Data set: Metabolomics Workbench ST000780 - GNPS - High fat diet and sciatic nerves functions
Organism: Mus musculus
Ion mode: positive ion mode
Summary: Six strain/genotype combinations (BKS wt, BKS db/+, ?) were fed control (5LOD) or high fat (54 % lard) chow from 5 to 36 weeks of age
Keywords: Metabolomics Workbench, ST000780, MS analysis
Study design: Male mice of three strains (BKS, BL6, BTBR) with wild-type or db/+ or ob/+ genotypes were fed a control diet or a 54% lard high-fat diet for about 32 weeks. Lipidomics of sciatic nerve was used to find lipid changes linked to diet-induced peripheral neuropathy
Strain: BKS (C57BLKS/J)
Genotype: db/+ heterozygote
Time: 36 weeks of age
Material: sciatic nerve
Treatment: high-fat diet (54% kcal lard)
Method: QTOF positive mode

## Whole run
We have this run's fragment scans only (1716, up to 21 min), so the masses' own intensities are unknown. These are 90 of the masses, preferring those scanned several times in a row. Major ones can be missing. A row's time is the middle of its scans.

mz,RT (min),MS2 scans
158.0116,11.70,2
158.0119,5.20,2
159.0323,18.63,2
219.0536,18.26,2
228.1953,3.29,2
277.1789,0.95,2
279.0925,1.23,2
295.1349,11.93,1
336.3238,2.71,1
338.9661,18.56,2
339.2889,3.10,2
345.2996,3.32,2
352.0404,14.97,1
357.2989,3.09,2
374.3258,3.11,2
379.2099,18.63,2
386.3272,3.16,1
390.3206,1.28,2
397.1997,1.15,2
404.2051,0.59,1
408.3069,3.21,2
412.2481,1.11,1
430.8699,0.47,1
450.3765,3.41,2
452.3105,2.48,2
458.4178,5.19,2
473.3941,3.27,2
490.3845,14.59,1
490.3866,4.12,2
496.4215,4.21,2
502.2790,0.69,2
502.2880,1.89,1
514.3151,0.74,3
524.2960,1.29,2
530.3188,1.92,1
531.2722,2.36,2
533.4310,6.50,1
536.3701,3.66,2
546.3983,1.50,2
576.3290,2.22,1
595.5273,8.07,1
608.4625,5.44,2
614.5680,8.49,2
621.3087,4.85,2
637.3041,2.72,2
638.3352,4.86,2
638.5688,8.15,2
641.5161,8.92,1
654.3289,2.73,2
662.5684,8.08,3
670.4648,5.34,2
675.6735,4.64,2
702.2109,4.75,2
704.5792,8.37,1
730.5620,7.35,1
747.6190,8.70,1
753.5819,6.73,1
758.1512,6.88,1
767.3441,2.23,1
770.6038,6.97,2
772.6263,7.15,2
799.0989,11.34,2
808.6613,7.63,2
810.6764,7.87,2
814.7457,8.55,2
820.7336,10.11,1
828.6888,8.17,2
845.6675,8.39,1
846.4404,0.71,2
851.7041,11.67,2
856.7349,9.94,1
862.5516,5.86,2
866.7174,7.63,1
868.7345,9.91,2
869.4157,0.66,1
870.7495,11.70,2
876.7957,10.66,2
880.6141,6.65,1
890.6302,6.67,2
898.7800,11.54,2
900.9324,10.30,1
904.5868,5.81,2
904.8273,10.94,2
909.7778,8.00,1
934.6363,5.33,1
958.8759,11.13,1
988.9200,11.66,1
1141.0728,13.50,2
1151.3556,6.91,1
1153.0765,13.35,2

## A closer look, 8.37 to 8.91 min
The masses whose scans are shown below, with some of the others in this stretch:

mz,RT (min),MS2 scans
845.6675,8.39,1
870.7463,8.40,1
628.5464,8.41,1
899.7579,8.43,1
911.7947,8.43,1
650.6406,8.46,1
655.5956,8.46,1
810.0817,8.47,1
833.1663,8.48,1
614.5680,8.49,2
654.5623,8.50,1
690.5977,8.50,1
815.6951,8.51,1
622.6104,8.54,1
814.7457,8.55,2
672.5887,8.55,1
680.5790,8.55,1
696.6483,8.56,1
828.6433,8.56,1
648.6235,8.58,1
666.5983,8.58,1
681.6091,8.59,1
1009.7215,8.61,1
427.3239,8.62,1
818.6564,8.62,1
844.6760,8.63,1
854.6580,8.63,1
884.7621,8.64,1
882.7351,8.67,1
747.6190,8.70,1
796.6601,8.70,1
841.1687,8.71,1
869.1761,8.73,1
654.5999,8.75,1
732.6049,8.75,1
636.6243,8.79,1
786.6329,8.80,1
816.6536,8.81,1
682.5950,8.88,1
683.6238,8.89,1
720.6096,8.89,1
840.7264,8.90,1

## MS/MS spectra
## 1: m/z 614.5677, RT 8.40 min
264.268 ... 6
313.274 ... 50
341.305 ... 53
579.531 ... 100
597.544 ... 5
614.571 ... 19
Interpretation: DG 16:0_18:0, C37H72O5, [M+NH4]+; diacylglycerol by its class-specific fragments.
Annotated peaks:
- 614.571 C37H76NO5+ precursor
- 597.544 C37H73O5+
- 341.305 C21H41O3+
- 313.274 C19H37O3+
- 264.268 C18H34N+

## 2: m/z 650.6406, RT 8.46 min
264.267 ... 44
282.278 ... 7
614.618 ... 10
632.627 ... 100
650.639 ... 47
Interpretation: The fragments point to ceramide: Cer 18:1;O2/24:0, C42H83NO3, [M+H]+.
Annotated peaks:
- 650.639 C42H84NO3+ precursor
- 282.278 C18H36NO+
- 264.267 C18H34N+

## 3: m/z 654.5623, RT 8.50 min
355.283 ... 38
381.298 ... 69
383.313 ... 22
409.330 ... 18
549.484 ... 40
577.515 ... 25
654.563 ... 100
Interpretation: Likely formula C39H72O6 ([M+NH4]+, ion C39H76NO6+).
Annotated peaks:
- 654.563 C39H76NO6+ precursor
- 409.330 C25H45O4+
- 381.298 C23H41O4+
- 355.283 C21H39O4+

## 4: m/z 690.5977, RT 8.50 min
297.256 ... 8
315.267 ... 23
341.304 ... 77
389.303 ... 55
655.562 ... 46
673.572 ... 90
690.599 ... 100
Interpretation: Level 3: DG 18:0_22:4 | C43H76O5 | [M+NH4]+.
Annotated peaks:
- 690.599 C43H80NO5+ precursor
- 389.303 C25H41O3+
- 341.304 C21H41O3+
- 315.267 C22H35O+
- 297.256 C22H33+

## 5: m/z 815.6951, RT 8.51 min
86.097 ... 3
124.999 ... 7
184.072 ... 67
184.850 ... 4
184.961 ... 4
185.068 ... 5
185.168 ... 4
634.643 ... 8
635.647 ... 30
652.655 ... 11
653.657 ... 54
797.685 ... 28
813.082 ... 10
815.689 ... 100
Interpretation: Level 3: SM 42:1;O2 | C47H95N2O6P | [M+H]+.
Annotated peaks:
- 797.685 C47H94N2O5P+
- 185.068 C4H14N2O4P+
- 86.097 C5H12N+

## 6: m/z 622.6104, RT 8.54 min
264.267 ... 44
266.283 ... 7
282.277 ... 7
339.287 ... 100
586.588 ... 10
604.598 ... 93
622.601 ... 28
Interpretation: Level 3: Cer 18:1;O2/22:0 | C40H79NO3 | [M+H]+.
Annotated peaks:
- 339.287 C21H39O3+
- 266.283 C18H36N+

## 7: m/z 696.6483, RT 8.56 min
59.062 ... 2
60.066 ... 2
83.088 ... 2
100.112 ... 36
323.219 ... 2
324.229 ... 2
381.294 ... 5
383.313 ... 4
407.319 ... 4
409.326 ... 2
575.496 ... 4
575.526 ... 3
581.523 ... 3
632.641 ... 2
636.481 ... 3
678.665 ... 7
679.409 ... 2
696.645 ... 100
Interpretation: The ion is C43H86NO5+.
Structure candidates for C43H85NO5 [M+H]+, most likely first:
- CC(C)CCC(COC(=O)CCCCCCCC(CCCCCCCC(=O)OCC(CCC(C)C)C(C)C)OCCCCN(C)C)C(C)C: 15%
- other: 85%
Annotated peaks:
- 696.645 C43H86NO5+ precursor
- 100.112 C6H14N+

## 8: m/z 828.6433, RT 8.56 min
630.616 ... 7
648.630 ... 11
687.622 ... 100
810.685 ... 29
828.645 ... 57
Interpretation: [M+H]+ of PE 42:2, C47H90NO8P.
Annotated peaks:
- 828.645 C47H91NO8P+ precursor
- 648.630 C42H82NO3+
- 630.616 C42H80NO2+

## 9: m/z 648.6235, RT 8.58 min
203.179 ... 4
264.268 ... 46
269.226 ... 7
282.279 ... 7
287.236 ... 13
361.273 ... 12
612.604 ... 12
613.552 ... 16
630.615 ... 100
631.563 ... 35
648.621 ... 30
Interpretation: ceramide; Cer 18:1;O2/24:1; C42H81NO3; [M+H]+.
Annotated peaks:
- 630.615 C42H80NO2+
- 287.236 C20H31O+
- 282.279 C18H36NO+
- 269.226 C20H29+
- 264.268 C18H34N+
- 203.179 C15H23+

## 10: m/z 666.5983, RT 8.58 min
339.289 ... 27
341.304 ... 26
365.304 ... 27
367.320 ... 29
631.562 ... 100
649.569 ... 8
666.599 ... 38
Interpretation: Fragments are those of a diacylglycerol. Mass fits DG 38:2, C41H76O5, as [M+NH4]+. Only the total of carbons and double bonds is known.
Annotated peaks:
- 666.599 C41H80NO5+ precursor
- 367.320 C23H43O3+
- 365.304 C23H41O3+
- 341.304 C21H41O3+
- 339.289 C21H39O3+

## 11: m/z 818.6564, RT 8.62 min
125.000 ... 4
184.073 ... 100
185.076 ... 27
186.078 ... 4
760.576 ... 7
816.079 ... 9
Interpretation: Fragments are those of a phosphatidylcholine. Mass fits PC 38:0, C46H92NO8P, as [M+H]+. Sum composition; the individual chains are not resolved.
Annotated peaks:
- 184.073 C5H15NO4P+
- 125.000 C2H6O4P+

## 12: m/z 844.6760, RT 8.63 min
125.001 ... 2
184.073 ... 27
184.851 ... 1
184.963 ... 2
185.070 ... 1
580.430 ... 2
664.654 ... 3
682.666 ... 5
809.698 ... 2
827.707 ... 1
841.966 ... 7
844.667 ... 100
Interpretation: phosphatidylcholine; PC 40:1; C48H94NO8P; [M+H]+.
Annotated peaks:
- 580.430 C30H63NO7P+
- 184.073 C5H15NO4P+
- 125.001 C2H6O4P+

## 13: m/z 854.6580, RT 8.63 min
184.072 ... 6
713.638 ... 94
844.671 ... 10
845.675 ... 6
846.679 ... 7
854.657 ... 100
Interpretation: The ion is best explained as C49H93NO8P+.
Annotated peaks:
- 854.657 C49H93NO8P+ precursor
- 184.072 C5H15NO4P+

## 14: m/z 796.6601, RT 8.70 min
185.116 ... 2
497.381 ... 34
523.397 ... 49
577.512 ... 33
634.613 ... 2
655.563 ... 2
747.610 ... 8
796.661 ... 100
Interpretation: Likely formula C47H86O8 ([M+NH4]+, ion C47H90NO8+).
Structure candidates for C47H86O8 [M+NH4]+, most likely first:
- CCCCCCCCC=CCCCCCCCC(=O)OCC(COC(=O)CCCCCCCCCCCCCCC)OC(=O)CCCCCCCC(=O)OC (in silico): 10%
- CCCCCCCCC=CCCCCCCCC(=O)OC(COC(=O)CCCCCCCCCCCCCCC)COC(=O)CCCCCCCC(=O)OC (in silico): 8%
- other: 82%
Annotated peaks:
- 796.661 C47H90NO8+ precursor
- 747.610 C46H83O7+
- 634.613 C41H80NO3+
- 523.397 C31H55O6+
- 497.381 C29H53O6+

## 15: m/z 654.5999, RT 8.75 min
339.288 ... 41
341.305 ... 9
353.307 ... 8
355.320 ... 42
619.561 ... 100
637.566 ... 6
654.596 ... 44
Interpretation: Lipid: DG 18:1_19:0 (C40H76O5, [M+NH4]+).
Annotated peaks:
- 654.596 C40H80NO5+ precursor
- 355.320 C22H43O3+
- 353.307 C22H41O3+
- 341.305 C21H41O3+
- 339.288 C21H39O3+

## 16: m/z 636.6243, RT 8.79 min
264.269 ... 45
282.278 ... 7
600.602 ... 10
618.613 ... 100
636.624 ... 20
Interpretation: Level 3: Cer 18:1;O2/23:0 | C41H81NO3 | [M+H]+.
Annotated peaks:
- 636.624 C41H82NO3+ precursor
- 282.278 C18H36NO+
- 264.269 C18H34N+

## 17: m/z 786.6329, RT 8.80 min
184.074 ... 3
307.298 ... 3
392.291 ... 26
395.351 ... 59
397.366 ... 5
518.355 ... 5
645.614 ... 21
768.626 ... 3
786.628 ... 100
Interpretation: Precursor ion composition C45H89NO7P+; no structure assigned.
Annotated peaks:
- 768.626 C45H87NO6P+
- 397.366 C25H49O3+
- 395.351 C25H47O3+
- 392.291 C20H43NO4P+
- 307.298 C21H39O+
- 184.074 C5H15NO4P+

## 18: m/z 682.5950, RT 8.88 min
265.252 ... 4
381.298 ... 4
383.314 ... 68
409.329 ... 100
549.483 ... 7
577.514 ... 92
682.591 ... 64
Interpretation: triacylglycerol; TG 38:1; C41H76O6; [M+NH4]+.
Annotated peaks:
- 409.329 C25H45O4+
- 383.314 C23H43O4+
- 381.298 C23H41O4+
- 265.252 C18H33O+

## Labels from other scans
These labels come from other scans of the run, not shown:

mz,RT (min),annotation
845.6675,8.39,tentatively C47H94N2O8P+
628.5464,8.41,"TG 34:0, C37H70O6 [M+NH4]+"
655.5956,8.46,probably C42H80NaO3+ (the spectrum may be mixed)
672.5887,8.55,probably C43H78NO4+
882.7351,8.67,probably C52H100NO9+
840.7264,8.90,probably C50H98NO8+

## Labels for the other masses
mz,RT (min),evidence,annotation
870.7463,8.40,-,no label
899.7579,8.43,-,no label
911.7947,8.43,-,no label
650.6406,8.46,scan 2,"Cer 18:1;O2/24:0, C42H83NO3 [M+H]+"
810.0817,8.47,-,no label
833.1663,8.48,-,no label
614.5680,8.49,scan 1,"DG 16:0_18:0, C37H72O5 [M+NH4]+"
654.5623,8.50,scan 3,probably C39H72O6 [M+NH4]+
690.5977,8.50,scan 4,"DG 18:0_22:4, C43H76O5 [M+NH4]+"
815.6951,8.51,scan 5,"SM 42:1;O2, C47H95N2O6P [M+H]+"
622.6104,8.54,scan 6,"Cer 18:1;O2/22:0, C40H79NO3 [M+H]+"
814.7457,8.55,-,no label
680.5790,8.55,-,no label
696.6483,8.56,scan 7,C43H86NO5+
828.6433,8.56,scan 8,"PE 42:2, C47H90NO8P [M+H]+"
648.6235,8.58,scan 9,"Cer 18:1;O2/24:1, C42H81NO3 [M+H]+"
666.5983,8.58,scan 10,"DG 38:2, C41H76O5 [M+NH4]+"
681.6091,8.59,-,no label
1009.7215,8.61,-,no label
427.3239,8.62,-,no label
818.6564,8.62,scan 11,"PC 38:0, C46H92NO8P [M+H]+"
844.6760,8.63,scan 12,"PC 40:1, C48H94NO8P [M+H]+"
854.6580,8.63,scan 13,C49H93NO8P+
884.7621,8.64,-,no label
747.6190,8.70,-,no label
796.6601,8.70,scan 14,probably C47H86O8 [M+NH4]+
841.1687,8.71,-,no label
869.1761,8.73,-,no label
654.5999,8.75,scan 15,"DG 18:1_19:0, C40H76O5 [M+NH4]+"
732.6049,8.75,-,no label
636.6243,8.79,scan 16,"Cer 18:1;O2/23:0, C41H81NO3 [M+H]+"
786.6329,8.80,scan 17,C45H89NO7P+
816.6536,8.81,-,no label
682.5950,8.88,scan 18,"TG 38:1, C41H76O6 [M+NH4]+"
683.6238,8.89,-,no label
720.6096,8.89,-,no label